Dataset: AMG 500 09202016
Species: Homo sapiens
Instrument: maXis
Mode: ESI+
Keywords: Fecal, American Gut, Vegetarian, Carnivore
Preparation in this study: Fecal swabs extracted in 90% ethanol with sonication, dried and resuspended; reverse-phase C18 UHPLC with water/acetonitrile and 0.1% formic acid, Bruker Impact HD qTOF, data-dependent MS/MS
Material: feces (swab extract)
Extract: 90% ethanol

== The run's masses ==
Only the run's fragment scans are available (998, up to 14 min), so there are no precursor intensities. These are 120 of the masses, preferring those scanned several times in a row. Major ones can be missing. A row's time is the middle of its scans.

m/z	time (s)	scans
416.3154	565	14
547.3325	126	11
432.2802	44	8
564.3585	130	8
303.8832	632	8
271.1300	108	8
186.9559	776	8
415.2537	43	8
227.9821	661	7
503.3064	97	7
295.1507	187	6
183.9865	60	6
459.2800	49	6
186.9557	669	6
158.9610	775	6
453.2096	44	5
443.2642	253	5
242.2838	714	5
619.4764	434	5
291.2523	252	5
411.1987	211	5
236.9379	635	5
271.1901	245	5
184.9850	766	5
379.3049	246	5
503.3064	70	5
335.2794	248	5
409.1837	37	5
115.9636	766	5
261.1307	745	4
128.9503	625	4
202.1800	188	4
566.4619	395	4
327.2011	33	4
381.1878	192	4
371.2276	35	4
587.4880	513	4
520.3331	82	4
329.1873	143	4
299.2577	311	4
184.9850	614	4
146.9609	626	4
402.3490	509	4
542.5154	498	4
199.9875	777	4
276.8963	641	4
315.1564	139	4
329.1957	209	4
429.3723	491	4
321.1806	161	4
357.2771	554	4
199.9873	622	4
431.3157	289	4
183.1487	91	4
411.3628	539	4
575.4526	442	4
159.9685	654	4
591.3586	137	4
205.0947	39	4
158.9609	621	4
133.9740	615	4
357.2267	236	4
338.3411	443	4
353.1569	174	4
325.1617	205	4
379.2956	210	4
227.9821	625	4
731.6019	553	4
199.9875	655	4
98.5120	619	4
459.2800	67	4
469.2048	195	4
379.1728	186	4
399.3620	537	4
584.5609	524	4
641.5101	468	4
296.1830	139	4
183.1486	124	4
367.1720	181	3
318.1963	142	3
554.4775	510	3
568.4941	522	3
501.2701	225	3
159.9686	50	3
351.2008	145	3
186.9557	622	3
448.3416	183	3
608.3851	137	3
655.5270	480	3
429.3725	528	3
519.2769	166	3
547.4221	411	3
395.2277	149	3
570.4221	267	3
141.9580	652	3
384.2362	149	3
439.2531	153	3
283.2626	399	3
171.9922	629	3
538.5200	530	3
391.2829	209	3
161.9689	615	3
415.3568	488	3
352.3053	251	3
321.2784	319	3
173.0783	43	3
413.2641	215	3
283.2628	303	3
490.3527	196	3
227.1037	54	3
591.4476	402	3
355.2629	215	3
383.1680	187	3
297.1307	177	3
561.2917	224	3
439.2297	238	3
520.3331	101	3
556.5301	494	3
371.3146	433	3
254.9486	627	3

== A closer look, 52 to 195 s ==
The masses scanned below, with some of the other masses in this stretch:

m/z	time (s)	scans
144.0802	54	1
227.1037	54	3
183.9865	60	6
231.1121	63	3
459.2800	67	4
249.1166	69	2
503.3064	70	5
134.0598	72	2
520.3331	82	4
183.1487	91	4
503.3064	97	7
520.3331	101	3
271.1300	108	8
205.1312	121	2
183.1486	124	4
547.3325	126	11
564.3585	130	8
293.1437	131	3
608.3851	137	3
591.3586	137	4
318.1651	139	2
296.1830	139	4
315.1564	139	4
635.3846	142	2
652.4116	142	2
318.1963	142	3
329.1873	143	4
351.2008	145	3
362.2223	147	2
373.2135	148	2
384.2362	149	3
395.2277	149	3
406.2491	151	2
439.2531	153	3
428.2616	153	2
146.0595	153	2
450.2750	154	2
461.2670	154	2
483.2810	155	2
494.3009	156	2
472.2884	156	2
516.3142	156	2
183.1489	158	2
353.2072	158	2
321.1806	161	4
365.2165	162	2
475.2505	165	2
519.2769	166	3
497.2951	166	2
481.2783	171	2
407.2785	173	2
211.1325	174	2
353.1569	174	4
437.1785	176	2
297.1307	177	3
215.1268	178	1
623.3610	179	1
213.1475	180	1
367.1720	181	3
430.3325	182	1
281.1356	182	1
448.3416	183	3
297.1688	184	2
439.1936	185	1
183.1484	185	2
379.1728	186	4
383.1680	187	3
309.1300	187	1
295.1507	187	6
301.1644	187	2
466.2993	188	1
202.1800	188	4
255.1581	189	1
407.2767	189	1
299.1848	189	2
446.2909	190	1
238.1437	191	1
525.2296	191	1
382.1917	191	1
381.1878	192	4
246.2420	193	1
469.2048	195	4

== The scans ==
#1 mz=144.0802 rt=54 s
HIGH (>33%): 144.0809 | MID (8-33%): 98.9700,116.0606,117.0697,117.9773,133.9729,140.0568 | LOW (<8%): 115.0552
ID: Ion formula C10H10N+; adduct and structure open.

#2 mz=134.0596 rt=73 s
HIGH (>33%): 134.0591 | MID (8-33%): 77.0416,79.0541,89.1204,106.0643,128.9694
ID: Ion C8H8NO+, likely [M+H]+ of C8H7NO; structure open. Class: Indoles and derivatives.
Candidates for C8H7NO [M+H]+, with the chance of each: 0.41 2-Oxindole, O=C1Cc2ccccc2N1; 0.04 indolin-3-one, O=C1CNc2ccccc21; 0.55 none of these
Assigned peaks: 134.0591: C8H8NO+ precursor; 106.0643: C7H8N+ (loss of CO); 79.0541: C6H7+ (loss of C2HNO)

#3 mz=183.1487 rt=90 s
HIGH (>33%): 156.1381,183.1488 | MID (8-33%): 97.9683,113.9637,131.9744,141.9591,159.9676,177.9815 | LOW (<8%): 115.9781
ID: Ion C10H19N2O+, likely [M+H]+ of C10H18N2O; structure open.
Assigned peaks: 183.1488: C10H19N2O+ precursor; 156.1381: C9H18NO+ (loss of HCN)

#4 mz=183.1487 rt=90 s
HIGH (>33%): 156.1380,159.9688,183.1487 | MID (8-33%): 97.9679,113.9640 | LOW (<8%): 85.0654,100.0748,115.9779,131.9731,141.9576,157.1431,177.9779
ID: Ion C10H19N2O+, likely [M+H]+ of C10H18N2O; structure open.
Assigned peaks: 183.1487: C10H19N2O+ precursor; 156.1380: C9H18NO+ (loss of HCN); 85.0654: C5H9O+ (loss of C5H10N2)

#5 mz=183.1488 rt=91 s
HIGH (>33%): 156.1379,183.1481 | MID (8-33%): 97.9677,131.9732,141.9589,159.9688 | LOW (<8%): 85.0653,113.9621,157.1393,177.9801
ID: Ion C10H19N2O+, likely [M+H]+ of C10H18N2O; structure open.
Assigned peaks: 183.1481: C10H19N2O+ precursor; 156.1379: C9H18NO+ (loss of HCN); 85.0653: C5H9O+ (loss of C5H10N2)

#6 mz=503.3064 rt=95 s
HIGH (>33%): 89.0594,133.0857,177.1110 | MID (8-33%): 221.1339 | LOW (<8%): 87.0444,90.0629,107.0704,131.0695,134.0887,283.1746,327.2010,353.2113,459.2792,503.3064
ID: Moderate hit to undecaethylene glycol, OCCOCCOCCOCCOCCOCCOCCOCCOCCOCCOCCO; C22H46O12 as [M+H]+. The formula is firmer than the structure. Class: Organic oxygen compounds / Organooxygen compounds.
Assigned peaks: 503.3064: C22H47O12+ precursor; 327.2010: C14H31O8+; 283.1746: C12H27O7+; 177.1110: C8H17O4+; 133.0857: C6H13O3+; 131.0695: C6H11O3+; 107.0704: C4H11O3+; 89.0594: C4H9O2+; 87.0444: C4H7O2+

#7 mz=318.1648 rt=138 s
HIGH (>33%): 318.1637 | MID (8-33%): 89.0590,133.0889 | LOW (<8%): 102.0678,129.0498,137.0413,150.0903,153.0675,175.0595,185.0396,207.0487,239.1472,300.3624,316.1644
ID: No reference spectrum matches. No formula scored well. Fragments with one fitting formula: 89.0590 C4H9O2+. Often a marker: 89.0590 (polyethylene glycol unit); isomers are possible.

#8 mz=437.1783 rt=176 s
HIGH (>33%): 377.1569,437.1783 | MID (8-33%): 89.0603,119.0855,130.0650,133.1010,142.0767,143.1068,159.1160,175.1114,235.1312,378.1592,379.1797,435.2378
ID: Best ion formula, uncertain: C20H30NaO9+.
Assigned peaks: 437.1783: C20H30NaO9+ precursor; 377.1569: C18H26NaO7+ (loss of C2H4O2); 175.1114: C12H15O+; 159.1160: C12H15+; 143.1068: C8H15O2+; 142.0767: C11H10+•; 133.1010: C10H13+; 119.0855: C9H11+; 89.0603: C4H9O2+

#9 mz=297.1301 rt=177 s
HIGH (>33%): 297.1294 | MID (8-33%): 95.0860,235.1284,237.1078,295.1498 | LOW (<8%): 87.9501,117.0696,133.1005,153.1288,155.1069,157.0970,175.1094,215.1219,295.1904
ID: Ion formula C13H22NaO6+; adduct and structure open. A better scan would help confirm this.

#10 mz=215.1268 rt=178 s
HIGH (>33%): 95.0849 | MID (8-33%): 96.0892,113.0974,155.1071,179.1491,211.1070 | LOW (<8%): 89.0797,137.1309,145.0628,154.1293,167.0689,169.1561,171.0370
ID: Ion formula C11H19O4+; adduct and structure open. A better scan would help confirm this.
Assigned peaks: 167.0689: C9H11O3+; 155.1071: C9H15O2+ (loss of C2H4O2); 95.0849: C7H11+

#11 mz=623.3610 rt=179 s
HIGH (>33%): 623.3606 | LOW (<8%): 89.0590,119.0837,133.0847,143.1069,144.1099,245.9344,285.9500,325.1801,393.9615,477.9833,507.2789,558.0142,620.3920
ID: Best ion formula, uncertain: C30H55O13+. A better scan would help confirm this.

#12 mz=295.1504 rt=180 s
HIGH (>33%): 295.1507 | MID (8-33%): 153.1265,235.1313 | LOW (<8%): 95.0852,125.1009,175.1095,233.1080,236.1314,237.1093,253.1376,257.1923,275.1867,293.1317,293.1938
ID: Best ion formula, uncertain: C14H24NaO5+.
Assigned peaks: 295.1507: C14H24NaO5+ precursor; 237.1093: C11H18NaO4+ (loss of C3H6O); 235.1313: C12H20NaO3+ (loss of C2H4O2); 175.1095: C10H16NaO+; 153.1265: C10H17O+; 95.0852: C7H11+

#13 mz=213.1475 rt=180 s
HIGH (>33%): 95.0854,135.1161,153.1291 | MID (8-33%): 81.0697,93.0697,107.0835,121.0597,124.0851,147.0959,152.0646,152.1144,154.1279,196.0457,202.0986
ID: Best ion formula, uncertain: C12H21O3+. A better scan would help confirm this. Much of the strong signal is not assigned to this ion.

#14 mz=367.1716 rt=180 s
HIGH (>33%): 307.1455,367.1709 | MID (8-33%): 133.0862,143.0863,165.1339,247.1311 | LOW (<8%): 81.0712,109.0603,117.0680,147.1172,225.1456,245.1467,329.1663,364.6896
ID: Best ion formula, uncertain: C17H28NaO7+. A better scan would help confirm this.

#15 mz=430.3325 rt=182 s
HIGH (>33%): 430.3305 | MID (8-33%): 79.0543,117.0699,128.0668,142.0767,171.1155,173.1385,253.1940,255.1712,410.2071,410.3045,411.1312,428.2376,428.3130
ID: Best ion formula, uncertain: C27H44NO3+.

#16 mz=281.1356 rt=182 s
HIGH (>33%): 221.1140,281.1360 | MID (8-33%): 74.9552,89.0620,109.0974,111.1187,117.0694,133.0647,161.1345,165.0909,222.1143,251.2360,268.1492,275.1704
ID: Best ion formula, uncertain: C13H22NaO5+.

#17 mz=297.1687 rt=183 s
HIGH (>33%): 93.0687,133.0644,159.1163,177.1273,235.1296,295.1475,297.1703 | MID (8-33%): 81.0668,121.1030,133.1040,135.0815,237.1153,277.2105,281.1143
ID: Best ion formula, uncertain: C16H25O5+. Much of the strong signal is not assigned to this ion.

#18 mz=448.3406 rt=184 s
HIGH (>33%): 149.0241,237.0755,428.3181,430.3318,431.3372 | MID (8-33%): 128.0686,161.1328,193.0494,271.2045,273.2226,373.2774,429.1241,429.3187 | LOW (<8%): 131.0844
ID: Best ion formula, uncertain: C27H46NO4+. Class: Steroids and steroid derivatives.
Assigned peaks: 430.3318: C27H44NO3+ (loss of H2O); 273.2226: C19H29O+; 271.2045: C19H27O+; 193.0494: C10H9O4+; 161.1328: C12H17+; 149.0241: C8H5O3+; 131.0844: C10H11+

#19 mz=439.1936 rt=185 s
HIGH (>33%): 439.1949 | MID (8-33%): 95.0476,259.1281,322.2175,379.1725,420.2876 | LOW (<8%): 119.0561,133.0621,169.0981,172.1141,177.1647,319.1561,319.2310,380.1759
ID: Best ion formula, uncertain: C20H32NaO9+. A better scan would help confirm this.

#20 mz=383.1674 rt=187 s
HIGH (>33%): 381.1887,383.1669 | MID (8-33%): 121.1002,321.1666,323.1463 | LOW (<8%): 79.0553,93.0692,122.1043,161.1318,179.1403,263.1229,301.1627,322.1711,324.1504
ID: Ion C17H28NaO8+, likely [M+Na]+ of C17H28O8; structure open. Class: Carboxylic acids and derivatives.
Candidates for C17H28O8 [M+Na]+, with the chance of each: 0.25 4,6,8-triacetyloxynonan-2-yl acetate, CC(=O)OC(C)CC(CC(CC(C)OC(C)=O)OC(C)=O)OC(C)=O; 0.23 [5-acetyloxy-3,3-bis(2-acetyloxyethyl)pentyl] acetate, CC(=O)OCCC(CCOC(C)=O)(CCOC(C)=O)CCOC(C)=O; 0.08 [(2R,3R,4R,5S)-3,4,5-triacetyloxynonan-2-yl] acetate, CCCCC(OC(C)=O)C(OC(C)=O)C(OC(C)=O)C(C)OC(C)=O; 0.44 none of these
Assigned peaks: 383.1669: C17H28NaO8+ precursor; 323.1463: C15H24NaO6+ (loss of C2H4O2); 321.1666: C16H26NaO5+ (loss of CH2O3); 179.1403: C10H20NaO+; 161.1318: C12H17+; 121.1002: C9H13+; 93.0692: C7H9+

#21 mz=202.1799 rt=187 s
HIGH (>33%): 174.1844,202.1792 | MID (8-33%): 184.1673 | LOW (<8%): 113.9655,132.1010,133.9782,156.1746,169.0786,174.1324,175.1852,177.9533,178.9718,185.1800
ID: Ion C11H24NO2+, likely [M+H]+ of C11H23NO2; structure open. A better scan would help confirm this.
Assigned peaks: 202.1792: C11H24NO2+ precursor; 174.1844: C10H24NO+ (loss of CO); 156.1746: C10H22N+ (loss of CH2O2); 132.1010: C6H14NO2+ (loss of C5H10)

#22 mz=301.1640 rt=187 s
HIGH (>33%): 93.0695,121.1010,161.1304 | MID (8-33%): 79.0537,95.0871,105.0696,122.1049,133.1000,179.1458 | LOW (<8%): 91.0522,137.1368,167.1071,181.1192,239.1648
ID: Ion C15H25O6+, likely [M+H]+ of C15H24O6; structure open.
Assigned peaks: 239.1648: C14H23O3+ (loss of CH2O3); 167.1071: C10H15O2+; 133.1000: C10H13+; 121.1010: C9H13+; 105.0696: C8H9+; 93.0695: C7H9+; 79.0537: C6H7+

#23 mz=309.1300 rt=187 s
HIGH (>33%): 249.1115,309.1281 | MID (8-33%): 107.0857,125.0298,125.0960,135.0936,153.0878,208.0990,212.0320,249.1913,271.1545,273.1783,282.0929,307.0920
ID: Best ion formula, uncertain: C14H22NaO6+.

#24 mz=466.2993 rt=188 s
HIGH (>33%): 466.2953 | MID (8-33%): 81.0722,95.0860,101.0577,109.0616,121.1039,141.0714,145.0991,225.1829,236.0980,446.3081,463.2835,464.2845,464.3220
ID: Best ion formula, uncertain: C26H44NO4S+.

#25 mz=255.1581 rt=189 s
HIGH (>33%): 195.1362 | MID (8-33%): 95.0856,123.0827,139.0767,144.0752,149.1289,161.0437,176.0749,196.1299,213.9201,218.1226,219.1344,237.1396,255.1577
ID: Ion formula C14H23O4+; adduct and structure open. A better scan would help confirm this.

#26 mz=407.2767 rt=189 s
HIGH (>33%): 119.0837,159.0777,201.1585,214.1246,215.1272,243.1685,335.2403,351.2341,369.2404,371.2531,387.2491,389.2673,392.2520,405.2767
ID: Best ion formula, uncertain: C24H39O5+. A better scan would help confirm this. Much of the strong signal is not assigned to this ion.

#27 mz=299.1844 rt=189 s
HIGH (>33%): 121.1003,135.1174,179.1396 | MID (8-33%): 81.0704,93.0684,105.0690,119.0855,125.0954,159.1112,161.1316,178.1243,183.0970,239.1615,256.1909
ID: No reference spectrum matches. No formula scored well. Fragments with one fitting formula: 161.1316 C12H17+, 135.1174 C10H15+, 121.1003 C9H13+, 119.0855 C9H11+, 105.0690 C8H9+, 81.0704 C6H9+.

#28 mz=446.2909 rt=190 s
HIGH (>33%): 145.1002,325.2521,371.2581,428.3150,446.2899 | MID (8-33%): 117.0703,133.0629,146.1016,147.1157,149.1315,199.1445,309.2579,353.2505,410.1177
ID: Best ion formula, uncertain: C26H40NO5+.

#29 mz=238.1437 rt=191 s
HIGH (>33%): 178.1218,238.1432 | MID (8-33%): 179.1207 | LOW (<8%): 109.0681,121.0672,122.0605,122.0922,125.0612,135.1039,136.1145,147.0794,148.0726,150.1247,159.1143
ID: Ion C13H20NO3+, likely [M+H]+ of C13H19NO3; structure open. A better scan would help confirm this.
Assigned peaks: 238.1432: C13H20NO3+ precursor; 178.1218: C11H16NO+ (loss of C2H4O2)

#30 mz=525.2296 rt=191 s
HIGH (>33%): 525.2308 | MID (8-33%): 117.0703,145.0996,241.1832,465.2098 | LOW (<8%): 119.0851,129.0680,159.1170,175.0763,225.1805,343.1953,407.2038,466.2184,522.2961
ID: Best ion formula, uncertain: C24H38NaO11+. A better scan would help confirm this.
Assigned peaks: 465.2098: C22H34NaO9+ (loss of C2H4O2); 343.1953: C14H31O9+; 159.1170: C12H15+; 119.0851: C9H11+; 117.0703: C9H9+

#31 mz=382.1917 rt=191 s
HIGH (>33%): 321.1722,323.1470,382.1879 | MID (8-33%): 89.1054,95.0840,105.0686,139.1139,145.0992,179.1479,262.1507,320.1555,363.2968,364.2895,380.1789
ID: Ion formula C18H30NaO7+; adduct and structure open. The selected precursor is its M+1 isotope peak.

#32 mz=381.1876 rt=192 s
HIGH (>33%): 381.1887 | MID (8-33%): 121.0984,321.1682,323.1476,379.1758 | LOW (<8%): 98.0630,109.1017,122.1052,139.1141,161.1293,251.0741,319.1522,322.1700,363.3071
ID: Best ion formula, uncertain: C18H30NaO7+.

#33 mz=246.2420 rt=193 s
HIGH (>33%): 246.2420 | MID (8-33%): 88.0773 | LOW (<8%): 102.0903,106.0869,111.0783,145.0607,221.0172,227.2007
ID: Ion formula C14H32NO2+; adduct and structure open.

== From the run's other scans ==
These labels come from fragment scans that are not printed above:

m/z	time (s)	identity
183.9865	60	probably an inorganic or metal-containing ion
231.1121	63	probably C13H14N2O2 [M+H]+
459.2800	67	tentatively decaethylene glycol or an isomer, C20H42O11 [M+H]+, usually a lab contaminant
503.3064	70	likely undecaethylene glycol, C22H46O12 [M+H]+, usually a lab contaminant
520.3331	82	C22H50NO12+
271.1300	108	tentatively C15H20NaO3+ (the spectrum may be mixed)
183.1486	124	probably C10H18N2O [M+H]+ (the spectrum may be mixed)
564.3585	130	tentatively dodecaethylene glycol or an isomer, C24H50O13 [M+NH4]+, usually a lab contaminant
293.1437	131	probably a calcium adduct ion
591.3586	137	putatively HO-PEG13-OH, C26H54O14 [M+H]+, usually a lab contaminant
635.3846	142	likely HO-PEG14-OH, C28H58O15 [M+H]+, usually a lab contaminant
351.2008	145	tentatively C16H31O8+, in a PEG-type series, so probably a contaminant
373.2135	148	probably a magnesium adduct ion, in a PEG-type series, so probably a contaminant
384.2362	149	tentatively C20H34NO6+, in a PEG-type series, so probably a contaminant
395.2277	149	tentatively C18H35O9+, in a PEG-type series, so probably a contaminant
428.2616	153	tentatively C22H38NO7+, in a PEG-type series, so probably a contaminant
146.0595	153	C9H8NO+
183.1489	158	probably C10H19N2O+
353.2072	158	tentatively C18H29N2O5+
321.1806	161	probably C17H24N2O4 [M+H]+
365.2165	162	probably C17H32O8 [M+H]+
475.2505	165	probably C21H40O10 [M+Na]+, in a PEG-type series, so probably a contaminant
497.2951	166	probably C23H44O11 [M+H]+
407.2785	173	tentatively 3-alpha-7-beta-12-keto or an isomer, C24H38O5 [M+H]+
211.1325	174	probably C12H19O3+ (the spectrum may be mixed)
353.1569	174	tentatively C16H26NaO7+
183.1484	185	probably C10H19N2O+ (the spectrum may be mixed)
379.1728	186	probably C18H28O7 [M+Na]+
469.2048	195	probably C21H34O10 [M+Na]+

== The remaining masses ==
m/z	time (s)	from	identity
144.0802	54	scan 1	probably C10H10N+
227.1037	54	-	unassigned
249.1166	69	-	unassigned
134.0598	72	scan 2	probably C8H7NO [M+H]+
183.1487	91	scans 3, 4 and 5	probably C10H18N2O [M+H]+
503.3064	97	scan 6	tentatively undecaethylene glycol or an isomer, C22H46O12 [M+H]+, usually a lab contaminant
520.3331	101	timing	probably [M+NH4]+ of the molecule that gives 503.3064 (tentatively undecaethylene glycol or an isomer), usually a lab contaminant
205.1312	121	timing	probably [M+Na]+ of the molecule that gives 183.1486 (C10H18N2O)
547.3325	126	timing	probably [M+H]+ of the molecule that gives 564.3585 (tentatively dodecaethylene glycol or an isomer), usually a lab contaminant
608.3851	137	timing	probably [M+NH4]+ of the molecule that gives 591.3586 (putatively HO-PEG13-OH), usually a lab contaminant
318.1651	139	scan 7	unassigned
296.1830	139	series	probably a PEG-type polymer or detergent, one of a series with steps of C2H4O
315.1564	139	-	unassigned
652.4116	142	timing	probably [M+NH4]+ of the molecule that gives 635.3846 (likely HO-PEG14-OH), usually a lab contaminant
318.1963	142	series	probably a PEG-type polymer or detergent, one of a series with steps of C2H4O
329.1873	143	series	probably a PEG-type polymer or detergent, one of a series with steps of C2H4O
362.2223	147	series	probably a PEG-type polymer or detergent, one of a series with steps of C2H4O
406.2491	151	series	probably a PEG-type polymer or detergent, one of a series with steps of C2H4O
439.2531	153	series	probably a PEG-type polymer or detergent, one of a series with steps of C2H4O
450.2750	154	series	probably a PEG-type polymer or detergent, one of a series with steps of C2H4O
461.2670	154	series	probably a PEG-type polymer or detergent, one of a series with steps of C2H4O
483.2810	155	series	probably a PEG-type polymer or detergent, one of a series with steps of C2H4O
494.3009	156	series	probably a PEG-type polymer or detergent, one of a series with steps of C2H4O
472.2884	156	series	probably a PEG-type polymer or detergent, one of a series with steps of C2H4O
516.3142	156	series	probably a PEG-type polymer or detergent, one of a series with steps of C2H4O
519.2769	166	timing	probably [M+Na]+ of the molecule that gives 497.2951 (C23H44O11)
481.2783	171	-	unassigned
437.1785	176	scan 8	tentatively C20H30NaO9+
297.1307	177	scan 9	probably C13H22NaO6+
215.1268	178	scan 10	probably C11H19O4+
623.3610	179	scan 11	tentatively C30H55O13+
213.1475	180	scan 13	tentatively C12H21O3+ (the spectrum may be mixed)
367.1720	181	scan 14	tentatively C17H28NaO7+
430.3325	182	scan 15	tentatively C27H44NO3+
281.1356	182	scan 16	tentatively C13H22NaO5+
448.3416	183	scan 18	tentatively C27H46NO4+
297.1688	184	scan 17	tentatively C16H25O5+ (the spectrum may be mixed)
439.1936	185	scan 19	tentatively C20H32NaO9+
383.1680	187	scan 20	probably C17H28O8 [M+Na]+
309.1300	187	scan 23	tentatively C14H22NaO6+
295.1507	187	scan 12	tentatively C14H24NaO5+
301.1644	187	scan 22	probably C15H24O6 [M+H]+
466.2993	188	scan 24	tentatively C26H44NO4S+
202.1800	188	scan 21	probably C11H23NO2 [M+H]+
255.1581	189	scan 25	probably C14H23O4+
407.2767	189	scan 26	tentatively C24H39O5+ (the spectrum may be mixed)
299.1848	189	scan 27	unassigned
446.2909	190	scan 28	tentatively C26H40NO5+
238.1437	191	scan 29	probably C13H19NO3 [M+H]+
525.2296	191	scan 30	tentatively C24H38NaO11+
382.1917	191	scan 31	perhaps an isotope peak of C18H30NaO7+
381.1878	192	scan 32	tentatively C18H30NaO7+
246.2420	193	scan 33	probably C14H32NO2+

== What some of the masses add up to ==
- At 97 s, 2 masses probably come from one molecule, tentatively undecaethylene glycol or an isomer (C22H46O12), usually a lab contaminant: 503.3064 [M+H]+ and 520.3331 [M+NH4]+.
- At 124 s, 2 masses probably come from one molecule, C10H18N2O: 183.1486 [M+H]+ and 205.1312 [M+Na]+.
- At 130 s, 2 masses probably come from one molecule, tentatively dodecaethylene glycol or an isomer (C24H50O13), usually a lab contaminant: 564.3585 [M+NH4]+ and 547.3325 [M+H]+.
- At 137 s, 2 masses probably come from one molecule, putatively HO-PEG13-OH (C26H54O14), usually a lab contaminant: 591.3586 [M+H]+ and 608.3851 [M+NH4]+.
- At 142 s, 2 masses probably come from one molecule, likely HO-PEG14-OH (C28H58O15), usually a lab contaminant: 635.3846 [M+H]+ and 652.4116 [M+NH4]+.
- At 166 s, 2 masses probably come from one molecule, C23H44O11: 497.2951 [M+H]+ and 519.2769 [M+Na]+.